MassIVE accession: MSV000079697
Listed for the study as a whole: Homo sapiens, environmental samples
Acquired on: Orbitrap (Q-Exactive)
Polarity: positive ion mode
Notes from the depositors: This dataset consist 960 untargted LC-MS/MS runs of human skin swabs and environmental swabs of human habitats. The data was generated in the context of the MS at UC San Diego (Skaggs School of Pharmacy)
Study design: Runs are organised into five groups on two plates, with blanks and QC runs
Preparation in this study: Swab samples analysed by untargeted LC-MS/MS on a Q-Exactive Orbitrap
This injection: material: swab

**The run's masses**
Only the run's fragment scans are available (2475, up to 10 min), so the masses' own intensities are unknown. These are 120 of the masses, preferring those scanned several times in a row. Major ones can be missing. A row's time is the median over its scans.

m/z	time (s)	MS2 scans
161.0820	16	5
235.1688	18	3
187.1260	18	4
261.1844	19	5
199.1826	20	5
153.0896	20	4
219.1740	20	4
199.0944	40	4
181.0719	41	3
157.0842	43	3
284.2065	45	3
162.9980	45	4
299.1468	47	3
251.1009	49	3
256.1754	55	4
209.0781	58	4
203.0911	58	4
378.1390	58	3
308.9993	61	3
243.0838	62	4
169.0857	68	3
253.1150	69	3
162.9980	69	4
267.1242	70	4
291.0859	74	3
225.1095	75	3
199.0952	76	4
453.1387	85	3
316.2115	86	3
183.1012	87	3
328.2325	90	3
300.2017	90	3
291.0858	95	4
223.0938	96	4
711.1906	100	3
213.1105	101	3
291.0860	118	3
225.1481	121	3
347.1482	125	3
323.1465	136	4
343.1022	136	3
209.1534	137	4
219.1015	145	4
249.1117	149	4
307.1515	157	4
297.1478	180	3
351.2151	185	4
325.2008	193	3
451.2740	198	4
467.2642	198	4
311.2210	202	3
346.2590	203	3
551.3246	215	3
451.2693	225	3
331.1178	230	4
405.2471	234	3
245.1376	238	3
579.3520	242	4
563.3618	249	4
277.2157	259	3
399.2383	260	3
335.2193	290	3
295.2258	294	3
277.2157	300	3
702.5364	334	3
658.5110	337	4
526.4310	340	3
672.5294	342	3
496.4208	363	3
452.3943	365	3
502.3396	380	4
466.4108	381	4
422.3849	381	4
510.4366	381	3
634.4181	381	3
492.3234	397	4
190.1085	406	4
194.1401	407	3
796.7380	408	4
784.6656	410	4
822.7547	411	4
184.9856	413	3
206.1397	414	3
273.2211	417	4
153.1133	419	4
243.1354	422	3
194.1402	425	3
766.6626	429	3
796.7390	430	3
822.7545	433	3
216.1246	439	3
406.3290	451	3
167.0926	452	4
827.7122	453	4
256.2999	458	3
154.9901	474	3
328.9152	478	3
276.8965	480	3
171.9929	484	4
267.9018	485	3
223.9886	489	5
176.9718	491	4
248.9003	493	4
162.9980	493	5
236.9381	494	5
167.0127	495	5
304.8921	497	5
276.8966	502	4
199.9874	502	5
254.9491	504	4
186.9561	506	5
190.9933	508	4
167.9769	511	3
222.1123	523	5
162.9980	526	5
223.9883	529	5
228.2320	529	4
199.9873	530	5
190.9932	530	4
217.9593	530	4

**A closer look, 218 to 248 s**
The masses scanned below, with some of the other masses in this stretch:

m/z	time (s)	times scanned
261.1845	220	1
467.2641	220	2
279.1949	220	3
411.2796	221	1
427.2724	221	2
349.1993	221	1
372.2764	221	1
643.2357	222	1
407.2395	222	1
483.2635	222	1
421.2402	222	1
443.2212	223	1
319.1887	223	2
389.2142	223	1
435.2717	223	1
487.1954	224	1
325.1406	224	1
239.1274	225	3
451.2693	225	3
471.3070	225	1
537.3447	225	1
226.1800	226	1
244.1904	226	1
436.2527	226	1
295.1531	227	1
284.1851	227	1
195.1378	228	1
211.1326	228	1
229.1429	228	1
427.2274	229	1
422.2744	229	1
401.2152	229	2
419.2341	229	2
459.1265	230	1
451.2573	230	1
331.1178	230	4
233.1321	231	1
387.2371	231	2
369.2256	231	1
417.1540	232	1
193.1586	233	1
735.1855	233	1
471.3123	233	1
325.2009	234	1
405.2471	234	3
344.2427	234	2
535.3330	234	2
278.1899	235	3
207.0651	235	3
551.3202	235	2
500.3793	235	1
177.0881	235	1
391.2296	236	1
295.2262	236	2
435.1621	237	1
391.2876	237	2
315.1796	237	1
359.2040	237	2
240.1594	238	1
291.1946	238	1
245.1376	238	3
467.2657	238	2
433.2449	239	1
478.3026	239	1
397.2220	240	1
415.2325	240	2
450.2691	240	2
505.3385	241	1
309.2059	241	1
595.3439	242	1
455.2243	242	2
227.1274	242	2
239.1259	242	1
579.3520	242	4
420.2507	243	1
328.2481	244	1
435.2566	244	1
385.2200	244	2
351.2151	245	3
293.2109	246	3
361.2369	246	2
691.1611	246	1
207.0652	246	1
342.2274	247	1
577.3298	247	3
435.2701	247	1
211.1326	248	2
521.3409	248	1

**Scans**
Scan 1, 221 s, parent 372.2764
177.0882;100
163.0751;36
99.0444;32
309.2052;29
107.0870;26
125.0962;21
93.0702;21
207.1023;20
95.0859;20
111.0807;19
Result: Fragments with one fitting formula: 111.0807 C7H11O+, 99.0444 C5H7O2+, 95.0859 C7H11+, 93.0702 C7H9+. No confident formula. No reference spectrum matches.

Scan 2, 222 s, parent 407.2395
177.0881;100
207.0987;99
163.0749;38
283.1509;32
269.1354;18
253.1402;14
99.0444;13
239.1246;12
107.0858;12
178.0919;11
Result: Fragments with one fitting formula: 107.0858 C8H11+, 99.0444 C5H7O2+. Ranked ion formulas (unconfirmed): C21H36NaO6+, score 0.09. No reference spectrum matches.

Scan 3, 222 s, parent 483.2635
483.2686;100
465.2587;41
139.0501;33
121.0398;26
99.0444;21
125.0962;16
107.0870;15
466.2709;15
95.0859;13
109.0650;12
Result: Fragments with one fitting formula: 139.0501 C6H7N2O2+, 109.0650 C7H9O+, 99.0444 C5H7O2+, 95.0859 C7H11+. No confident formula. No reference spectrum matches.

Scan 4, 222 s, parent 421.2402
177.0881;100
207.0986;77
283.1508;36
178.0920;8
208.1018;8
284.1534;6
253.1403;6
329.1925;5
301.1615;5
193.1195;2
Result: [M+H]+ of C16H32N6O7, probably COCOCN(COC)c1nc(N(COC)COC)nc(N(COC)COC)n1. Estimated probability 0.76. Class: Organonitrogen compounds.
Peak assignments:
- 253.1403 C9H21N2O6+
- 283.1508 C10H23N2O7+
- 301.1615 C11H21N6O4+
- 329.1925 C13H25N6O4+ (C3H8O3 lost)
Structure candidates for C16H32N6O7 [M+H]+, most likely first:
- COCOCN(COC)c1nc(N(COC)COC)nc(N(COC)COC)n1 (76%)
- something else (24%)

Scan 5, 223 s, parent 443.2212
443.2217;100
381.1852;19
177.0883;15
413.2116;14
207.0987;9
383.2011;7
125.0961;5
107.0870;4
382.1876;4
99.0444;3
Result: Comes out with scan 4, and together they fit one molecule, C16H32N6O7, as [M+H]+ there and [M+Na]+ here. [M+Na]+ of C16H32N6O7, probably COCOCN(COC)c1nc(N(COC)COC)nc(N(COC)COC)n1. Estimated probability 0.71. Class: Organonitrogen compounds. Another ion of the same compound would help confirm this.
Peak assignments:
- 99.0444 C5H7O2+
- 381.1852 C14H26N6NaO5+ (C2H6O2 lost)
- 383.2011 C14H28N6NaO5+ (C2H4O2 lost)
- 413.2116 C15H30N6NaO6+ (CH2O lost)
- 443.2217 C16H32N6NaO7+ (precursor)

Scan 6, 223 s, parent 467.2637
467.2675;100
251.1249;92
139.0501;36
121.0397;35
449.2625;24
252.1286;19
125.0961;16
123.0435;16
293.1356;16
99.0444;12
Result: Fragments with one fitting formula: 139.0501 C6H7N2O2+, 99.0444 C5H7O2+. No confident formula. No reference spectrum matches.

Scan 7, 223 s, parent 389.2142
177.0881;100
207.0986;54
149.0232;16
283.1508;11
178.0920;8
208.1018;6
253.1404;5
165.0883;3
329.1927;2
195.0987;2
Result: C15H29N6O6+; most likely C15H28N6O6 as [M+H]+. No structure assigned. Estimated probability 0.87.
Peak assignments:
- 149.0232 C8H5O3+
- 283.1508 C11H19N6O3+
Structure candidates for C15H28N6O6 [M+H]+, most likely first:
- COCN(COC)c1nc(N(COC)COC)nc(N2COC(C)OC2)n1 (10%)
- COCN(COC)c1nc(N(COC)COC)nc(N(COC)C(C)=O)n1 (in silico) (3%)
- something else (87%)

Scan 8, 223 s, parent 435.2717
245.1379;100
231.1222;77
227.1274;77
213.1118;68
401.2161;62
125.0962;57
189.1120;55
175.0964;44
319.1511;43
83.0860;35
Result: Fragments with one fitting formula: 83.0860 C6H11+. No confident formula. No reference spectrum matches.

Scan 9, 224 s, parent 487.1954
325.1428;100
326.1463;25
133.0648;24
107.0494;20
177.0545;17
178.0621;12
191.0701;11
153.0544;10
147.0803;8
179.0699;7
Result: Ion formula probably C26H31O9+. This scan alone may not settle the call. Estimated probability 0.73.
Peak assignments:
- 107.0494 C7H7O+
- 133.0648 C9H9O+
- 147.0803 C10H11O+
- 153.0544 C8H9O3+
- 177.0545 C10H9O3+
- 178.0621 C10H10O3+•
- 179.0699 C10H11O3+
- 191.0701 C11H11O3+
- 325.1428 C20H21O4+

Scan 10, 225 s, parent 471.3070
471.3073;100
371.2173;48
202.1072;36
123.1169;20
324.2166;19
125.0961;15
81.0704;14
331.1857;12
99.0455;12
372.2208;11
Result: Ion formula probably C24H43N2O7+. This scan alone may not settle the call. Estimated probability 0.74.
Peak assignments:
- 81.0704 C6H9+
- 123.1169 C9H15+
- 202.1072 C9H16NO4+
- 324.2166 C18H30NO4+
- 331.1857 C15H27N2O6+
- 371.2173 C18H31N2O6+
- 471.3073 C24H43N2O7+ (precursor)

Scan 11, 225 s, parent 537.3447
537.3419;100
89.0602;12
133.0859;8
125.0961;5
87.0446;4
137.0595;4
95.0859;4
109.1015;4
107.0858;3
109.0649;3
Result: Fragments with one fitting formula: 133.0859 C6H13O3+, 109.1015 C8H13+, 109.0649 C7H9O+, 107.0858 C8H11+, 95.0859 C7H11+, 89.0602 C4H9O2+, 87.0446 C4H7O2+. Ranked ion formulas (unconfirmed): C27H53O8S+, score 0.17. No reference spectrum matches.

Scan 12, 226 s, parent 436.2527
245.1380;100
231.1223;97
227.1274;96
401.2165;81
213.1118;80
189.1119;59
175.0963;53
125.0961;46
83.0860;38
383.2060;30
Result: Ion formula probably C20H38NO9+.
Peak assignments:
- 83.0860 C6H11+
- 175.0963 C8H15O4+
- 189.1119 C9H17O4+
- 213.1118 C11H17O4+
- 227.1274 C12H19O4+
- 231.1223 C11H19O5+
- 245.1380 C12H21O5+
- 383.2060 C20H31O7+ (2 H2O + NH3 lost)
- 401.2165 C20H33O8+ (H2O + NH3 lost)

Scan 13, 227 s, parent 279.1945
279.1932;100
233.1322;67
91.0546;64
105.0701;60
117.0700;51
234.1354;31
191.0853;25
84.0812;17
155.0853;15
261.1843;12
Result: Ion formula C20H24N+; adduct and structure open. Estimated probability 0.95. Class: Dibenzocycloheptenes. The selected precursor is its M+1 isotope peak.

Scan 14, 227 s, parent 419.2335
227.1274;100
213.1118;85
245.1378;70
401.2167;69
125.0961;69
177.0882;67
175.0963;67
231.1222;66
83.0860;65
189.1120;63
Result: Fragments with one fitting formula: 83.0860 C6H11+. No confident formula. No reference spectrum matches.

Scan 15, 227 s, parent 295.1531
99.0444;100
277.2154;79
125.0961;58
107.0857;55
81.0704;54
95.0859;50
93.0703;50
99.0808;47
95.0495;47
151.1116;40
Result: Tentatively Mono(2-ethyl-5-hydroxyhexyl)phthalate, CCC(CCC(C)O)COC(=O)c1ccccc1C(=O)O or a related isomer (C16H22O5, [M+H]+). This scan alone may not settle the call. Estimated probability 0.54.
Peak assignments:
- 81.0704 C6H9+
- 93.0703 C7H9+
- 95.0495 C6H7O+
- 95.0859 C7H11+
- 99.0444 C5H7O2+
- 99.0808 C6H11O+
- 107.0857 C8H11+
- 151.1116 C10H15O+
Structure candidates for C16H22O5 [M+H]+, most likely first:
- Mono(2-ethyl-5-hydroxyhexyl)phthalate, CCC(CCC(C)O)COC(=O)c1ccccc1C(=O)O (27%)
- something else (73%)

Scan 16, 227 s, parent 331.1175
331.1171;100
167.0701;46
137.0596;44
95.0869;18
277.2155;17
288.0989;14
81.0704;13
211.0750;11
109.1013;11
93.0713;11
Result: C18H19O6+; most likely C18H18O6 as [M+H]+. No structure assigned. Estimated probability 0.79.
Peak assignments:
- 81.0704 C6H9+
- 109.1013 C8H13+
- 137.0596 C8H9O2+
- 167.0701 C9H11O3+
- 211.0750 C14H11O2+
- 288.0989 C16H16O5+•
- 331.1171 C18H19O6+ (precursor)

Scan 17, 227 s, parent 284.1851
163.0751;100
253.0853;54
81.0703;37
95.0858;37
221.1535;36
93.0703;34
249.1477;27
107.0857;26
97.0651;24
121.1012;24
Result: C15H26NO4+; most likely C15H22O4 as [M+NH4]+. No structure assigned. Estimated probability 0.96.
Peak assignments:
- 81.0703 C6H9+
- 93.0703 C7H9+
- 95.0858 C7H11+
- 97.0651 C6H9O+
- 107.0857 C8H11+
- 121.1012 C9H13+
- 221.1535 C14H21O2+ (CH5NO2 lost)
- 249.1477 C15H21O3+ (H2O + NH3 lost)

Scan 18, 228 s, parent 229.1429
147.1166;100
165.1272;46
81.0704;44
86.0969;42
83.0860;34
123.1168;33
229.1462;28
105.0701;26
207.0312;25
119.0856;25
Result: Losses from the precursor: CH2O2 + H2O to 165.1272, C6H10O4 to 83.0860. Fragments with one fitting formula: 123.1168 C9H15+, 86.0969 C5H12N+, 83.0860 C6H11+, 81.0704 C6H9+. No confident formula. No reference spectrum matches.

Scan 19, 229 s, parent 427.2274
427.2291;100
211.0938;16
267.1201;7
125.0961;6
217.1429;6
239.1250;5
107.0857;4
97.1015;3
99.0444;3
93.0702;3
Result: Ion formula probably C20H36NaO8+.
Peak assignments:
- 93.0702 C7H9+
- 97.1015 C7H13+
- 99.0444 C5H7O2+
- 107.0857 C8H11+
- 211.0938 C9H16NaO4+
- 217.1429 C11H21O4+
- 239.1250 C11H20NaO4+
- 267.1201 C12H20NaO5+
- 427.2291 C20H36NaO8+ (precursor)

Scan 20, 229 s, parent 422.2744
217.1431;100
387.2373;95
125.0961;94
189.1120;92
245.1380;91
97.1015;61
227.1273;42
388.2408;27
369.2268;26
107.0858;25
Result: Ion formula probably C20H40NO8+.
Peak assignments:
- 97.1015 C7H13+
- 107.0858 C8H11+
- 189.1120 C9H17O4+
- 217.1431 C11H21O4+
- 227.1273 C12H19O4+
- 245.1380 C12H21O5+
- 369.2268 C20H33O6+ (2 H2O + NH3 lost)
- 387.2373 C20H35O7+ (H2O + NH3 lost)

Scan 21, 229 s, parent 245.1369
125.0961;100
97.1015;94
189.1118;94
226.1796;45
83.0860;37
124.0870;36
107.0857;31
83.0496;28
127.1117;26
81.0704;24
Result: Fragments with one fitting formula: 124.0870 C6H10N3+, 107.0857 C8H11+, 97.1015 C7H13+, 83.0860 C6H11+, 83.0496 C5H7O+, 81.0704 C6H9+. Ranked ion formulas (unconfirmed): C12H21O5+, score 0.09. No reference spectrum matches. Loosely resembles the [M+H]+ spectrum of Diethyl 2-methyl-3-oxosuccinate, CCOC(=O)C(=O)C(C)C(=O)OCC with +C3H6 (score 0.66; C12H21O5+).

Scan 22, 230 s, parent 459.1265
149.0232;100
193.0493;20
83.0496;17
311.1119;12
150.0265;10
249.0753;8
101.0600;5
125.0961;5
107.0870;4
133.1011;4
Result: Fragments with one fitting formula: 101.0600 C5H9O2+, 83.0496 C5H7O+. No confident formula. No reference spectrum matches.

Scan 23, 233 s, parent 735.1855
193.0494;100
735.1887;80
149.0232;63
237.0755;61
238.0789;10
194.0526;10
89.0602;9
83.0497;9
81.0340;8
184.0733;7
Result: Fragments with one fitting formula: 89.0602 C4H9O2+, 83.0497 C5H7O+, 81.0340 C5H5O+. Ranked ion formulas (unconfirmed): C30H36N2NaO18+, score 0.34. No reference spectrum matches.

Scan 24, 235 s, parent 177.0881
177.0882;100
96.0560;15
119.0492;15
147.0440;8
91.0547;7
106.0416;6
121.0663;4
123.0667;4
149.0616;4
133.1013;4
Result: Ion formula probably C9H14NaO2+. Another ion of the same compound would help confirm this.

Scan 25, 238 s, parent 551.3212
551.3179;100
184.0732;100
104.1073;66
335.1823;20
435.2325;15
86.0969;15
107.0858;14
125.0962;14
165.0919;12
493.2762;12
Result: Fragments with one fitting formula: 165.0919 C10H13O2+, 107.0858 C8H11+, 104.1073 C5H14NO+, 86.0969 C5H12N+. No confident formula. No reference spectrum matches.

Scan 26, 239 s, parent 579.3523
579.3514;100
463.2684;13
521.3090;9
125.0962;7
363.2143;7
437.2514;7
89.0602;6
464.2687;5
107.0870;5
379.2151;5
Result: Ion formula probably C32H51O9+.

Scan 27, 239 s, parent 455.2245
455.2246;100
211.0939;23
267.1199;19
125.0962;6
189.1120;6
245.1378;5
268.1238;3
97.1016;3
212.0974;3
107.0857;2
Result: Ion formula probably C21H36NaO9+.
Peak assignments:
- 97.1016 C7H13+
- 107.0857 C8H11+
- 189.1120 C9H17O4+
- 211.0939 C9H16NaO4+
- 245.1378 C12H21O5+
- 267.1199 C12H20NaO5+
- 455.2246 C21H36NaO9+ (precursor)

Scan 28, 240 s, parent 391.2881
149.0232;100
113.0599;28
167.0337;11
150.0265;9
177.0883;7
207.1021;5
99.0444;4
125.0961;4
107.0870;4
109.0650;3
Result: Fragments with one fitting formula: 113.0599 C6H9O2+. Ranked ion formulas (unconfirmed): C21H43O4S+, score 0.12. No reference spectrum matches.

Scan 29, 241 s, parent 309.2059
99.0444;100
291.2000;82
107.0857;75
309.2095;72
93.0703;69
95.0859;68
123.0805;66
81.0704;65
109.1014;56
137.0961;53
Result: Fragments with one fitting formula: 109.1014 C8H13+, 107.0857 C8H11+, 99.0444 C5H7O2+, 95.0859 C7H11+, 93.0703 C7H9+, 81.0704 C6H9+. No confident formula. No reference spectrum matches.

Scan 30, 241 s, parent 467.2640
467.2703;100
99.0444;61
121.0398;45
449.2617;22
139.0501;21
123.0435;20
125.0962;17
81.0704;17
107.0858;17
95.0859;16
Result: Fragments with one fitting formula: 139.0501 C6H7N2O2+, 107.0858 C8H11+, 99.0444 C5H7O2+, 95.0859 C7H11+, 81.0704 C6H9+. No confident formula. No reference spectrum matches.

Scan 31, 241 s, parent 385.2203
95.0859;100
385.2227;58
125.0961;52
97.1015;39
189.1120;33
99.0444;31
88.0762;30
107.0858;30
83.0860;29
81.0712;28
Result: Ion formula probably C20H33O7+. Another ion of the same compound would help confirm this. Estimated probability 0.51.
Peak assignments:
- 83.0860 C6H11+
- 95.0859 C7H11+
- 97.1015 C7H13+
- 99.0444 C5H7O2+
- 107.0858 C8H11+
- 189.1120 C9H17O4+
- 385.2227 C20H33O7+ (precursor)

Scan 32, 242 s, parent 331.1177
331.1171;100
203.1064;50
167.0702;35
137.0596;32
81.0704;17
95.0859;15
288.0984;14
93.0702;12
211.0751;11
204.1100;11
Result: Ion formula C18H19O6+; adduct and structure open. This scan alone may not settle the call. Estimated probability 0.91.
Peak assignments:
- 81.0704 C6H9+
- 93.0702 C7H9+
- 95.0859 C7H11+
- 137.0596 C8H9O2+
- 167.0702 C9H11O3+
- 203.1064 C13H15O2+
- 211.0751 C14H11O2+
- 288.0984 C16H16O5+•
- 331.1171 C18H19O6+ (precursor)

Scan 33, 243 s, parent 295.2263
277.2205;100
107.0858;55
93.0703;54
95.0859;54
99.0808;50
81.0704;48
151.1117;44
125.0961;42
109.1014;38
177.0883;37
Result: Ion formula C18H31O3+; adduct and structure open. Estimated probability 1.00.
Peak assignments:
- 81.0704 C6H9+
- 93.0703 C7H9+
- 95.0859 C7H11+
- 99.0808 C6H11O+
- 107.0858 C8H11+
- 109.1014 C8H13+
- 151.1117 C10H15O+

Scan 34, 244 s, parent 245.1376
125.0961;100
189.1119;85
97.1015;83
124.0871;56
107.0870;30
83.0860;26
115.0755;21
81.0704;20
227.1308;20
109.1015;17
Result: Losses from the precursor: C6H10O5 to 83.0860. Ranked ion formulas (unconfirmed): C12H21O5+, score 0.76. The first would be C12H20O5 as [M+H]+. Under C12H21O5+: fragments: 189.1119 C9H17O4+, 115.0755 C6H11O2+, 109.1015 C8H13+, 97.1015 C7H13+, 83.0860 C6H11+, 81.0704 C6H9+. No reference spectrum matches. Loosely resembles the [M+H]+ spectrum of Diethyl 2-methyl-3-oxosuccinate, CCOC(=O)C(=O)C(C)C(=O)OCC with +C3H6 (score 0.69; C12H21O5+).

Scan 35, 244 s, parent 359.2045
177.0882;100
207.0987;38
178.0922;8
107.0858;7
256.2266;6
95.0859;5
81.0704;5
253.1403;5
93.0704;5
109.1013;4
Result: Ion formula C18H31O7+; adduct and structure open. This scan alone may not settle the call. Much of the strong signal is not assigned to this ion.

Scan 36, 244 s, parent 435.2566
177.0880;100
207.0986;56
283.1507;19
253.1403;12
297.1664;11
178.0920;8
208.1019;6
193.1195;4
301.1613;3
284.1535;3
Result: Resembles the [M+H]+ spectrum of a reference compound (COCN(CO)c1nc(N(COC)COC)nc(N(COC)COC)n1, m/z 377.2143); the precursor differs by +C3H6O. Likely C17H34N6O7, observed as [M+H]+. The formula is firmer than the structure.
Peak assignments:
- 193.1195 C8H13N6+
- 253.1403 C9H21N2O6+
- 283.1507 C10H23N2O7+
- 297.1664 C11H25N2O7+
- 301.1613 C11H21N6O4+

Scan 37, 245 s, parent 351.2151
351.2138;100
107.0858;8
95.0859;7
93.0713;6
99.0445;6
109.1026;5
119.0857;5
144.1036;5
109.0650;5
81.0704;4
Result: Fragments with one fitting formula: 119.0857 C9H11+, 109.0650 C7H9O+, 107.0858 C8H11+, 99.0445 C5H7O2+, 95.0859 C7H11+, 81.0704 C6H9+. No confident formula. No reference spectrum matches.

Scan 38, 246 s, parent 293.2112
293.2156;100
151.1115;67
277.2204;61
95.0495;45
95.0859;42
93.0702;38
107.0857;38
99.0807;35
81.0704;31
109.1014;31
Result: Fragments with one fitting formula: 109.1014 C8H13+, 107.0857 C8H11+, 99.0807 C6H11O+, 95.0859 C7H11+, 95.0495 C6H7O+, 93.0702 C7H9+, 81.0704 C6H9+. No confident formula. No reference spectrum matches.

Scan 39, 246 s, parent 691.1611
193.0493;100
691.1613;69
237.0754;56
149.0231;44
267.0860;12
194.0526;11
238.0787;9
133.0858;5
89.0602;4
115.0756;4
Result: Ranked ion formulas (unconfirmed): C30H31N2O17+, score 0.11. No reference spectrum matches.

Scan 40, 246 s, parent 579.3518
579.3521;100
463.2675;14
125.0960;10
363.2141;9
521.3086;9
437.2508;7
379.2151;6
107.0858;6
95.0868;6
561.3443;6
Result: Ion formula probably C32H51O9+. This scan alone may not settle the call.

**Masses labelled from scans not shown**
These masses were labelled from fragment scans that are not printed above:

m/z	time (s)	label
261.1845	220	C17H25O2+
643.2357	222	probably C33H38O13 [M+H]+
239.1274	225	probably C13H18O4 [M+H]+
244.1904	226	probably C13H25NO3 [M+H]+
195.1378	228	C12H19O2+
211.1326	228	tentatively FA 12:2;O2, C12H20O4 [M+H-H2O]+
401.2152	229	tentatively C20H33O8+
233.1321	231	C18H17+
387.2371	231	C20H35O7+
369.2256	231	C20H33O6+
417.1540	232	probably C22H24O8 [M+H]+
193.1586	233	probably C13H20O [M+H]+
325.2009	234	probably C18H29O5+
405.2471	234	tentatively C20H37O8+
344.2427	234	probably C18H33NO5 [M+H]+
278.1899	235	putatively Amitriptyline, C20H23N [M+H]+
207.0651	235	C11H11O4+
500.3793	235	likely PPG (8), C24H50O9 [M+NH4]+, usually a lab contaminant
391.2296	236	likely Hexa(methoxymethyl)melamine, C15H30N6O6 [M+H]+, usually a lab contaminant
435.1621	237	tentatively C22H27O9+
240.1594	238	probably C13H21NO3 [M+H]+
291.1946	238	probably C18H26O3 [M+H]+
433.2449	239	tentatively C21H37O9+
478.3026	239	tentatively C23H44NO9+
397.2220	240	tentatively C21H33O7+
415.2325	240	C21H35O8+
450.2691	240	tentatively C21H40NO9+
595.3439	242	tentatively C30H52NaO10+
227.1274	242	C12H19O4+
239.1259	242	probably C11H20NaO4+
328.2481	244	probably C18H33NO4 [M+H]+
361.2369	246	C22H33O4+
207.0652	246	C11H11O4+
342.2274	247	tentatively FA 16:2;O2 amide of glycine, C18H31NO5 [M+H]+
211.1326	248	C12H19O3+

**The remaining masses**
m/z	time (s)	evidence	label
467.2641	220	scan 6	unassigned
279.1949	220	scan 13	perhaps an isotope peak of C20H24N+
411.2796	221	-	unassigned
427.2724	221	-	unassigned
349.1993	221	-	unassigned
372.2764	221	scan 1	unassigned
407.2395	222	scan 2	unassigned
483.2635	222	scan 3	unassigned
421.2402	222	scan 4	likely COCOCN(COC)c1nc(N(COC)COC)nc(N(COC)COC)n1, C16H32N6O7 [M+H]+, usually a lab contaminant
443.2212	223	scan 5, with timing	probably [M+Na]+ of the molecule that gives 421.2402 (likely COCOCN(COC)c1nc(N(COC)COC)nc(N(COC)COC)n1), usually a lab contaminant
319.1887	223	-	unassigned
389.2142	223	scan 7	probably C15H28N6O6 [M+H]+
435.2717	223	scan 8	unassigned
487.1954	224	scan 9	tentatively C26H31O9+
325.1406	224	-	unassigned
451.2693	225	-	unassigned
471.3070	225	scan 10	tentatively C24H43N2O7+
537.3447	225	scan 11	unassigned
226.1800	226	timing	probably [M+H-H2O]+ of the molecule that gives 244.1904 (C13H25NO3)
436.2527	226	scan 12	tentatively C20H38NO9+
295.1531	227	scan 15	tentatively Mono(2-ethyl-5-hydroxyhexyl)phthalate or an isomer, C16H22O5 [M+H]+, usually a lab contaminant
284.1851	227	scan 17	probably C15H22O4 [M+NH4]+
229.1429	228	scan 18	unassigned
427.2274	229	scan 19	tentatively C20H36NaO8+
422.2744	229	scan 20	tentatively C20H40NO8+
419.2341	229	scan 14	unassigned
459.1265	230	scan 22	unassigned
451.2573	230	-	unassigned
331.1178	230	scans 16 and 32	probably C18H18O6 [M+H]+
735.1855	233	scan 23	unassigned
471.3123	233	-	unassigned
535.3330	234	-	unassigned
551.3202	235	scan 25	unassigned
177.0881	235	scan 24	tentatively C9H14NaO2+
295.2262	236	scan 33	C18H31O3+
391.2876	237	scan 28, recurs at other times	unassigned (perhaps background, or a peak's tail)
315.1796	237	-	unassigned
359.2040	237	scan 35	probably C18H31O7+ (the spectrum may be mixed)
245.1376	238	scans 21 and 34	unassigned
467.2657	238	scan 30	unassigned
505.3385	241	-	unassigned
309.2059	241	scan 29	unassigned
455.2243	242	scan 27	tentatively C21H36NaO9+
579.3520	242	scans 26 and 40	tentatively C32H51O9+
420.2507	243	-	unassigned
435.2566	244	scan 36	probably C17H34N6O7 [M+H]+
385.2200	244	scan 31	tentatively C20H33O7+
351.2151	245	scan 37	unassigned
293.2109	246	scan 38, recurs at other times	unassigned (perhaps background, or a peak's tail)
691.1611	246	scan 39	unassigned
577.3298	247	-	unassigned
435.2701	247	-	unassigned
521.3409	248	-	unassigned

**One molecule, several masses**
- At 222 s, 2 masses probably come from one molecule, likely COCOCN(COC)c1nc(N(COC)COC)nc(N(COC)COC)n1 (C16H32N6O7), usually a lab contaminant: 421.2402 [M+H]+ and 443.2212 [M+Na]+.
- At 226 s, 2 masses probably come from one molecule, C13H25NO3: 244.1904 [M+H]+ and 226.1800 [M+H-H2O]+.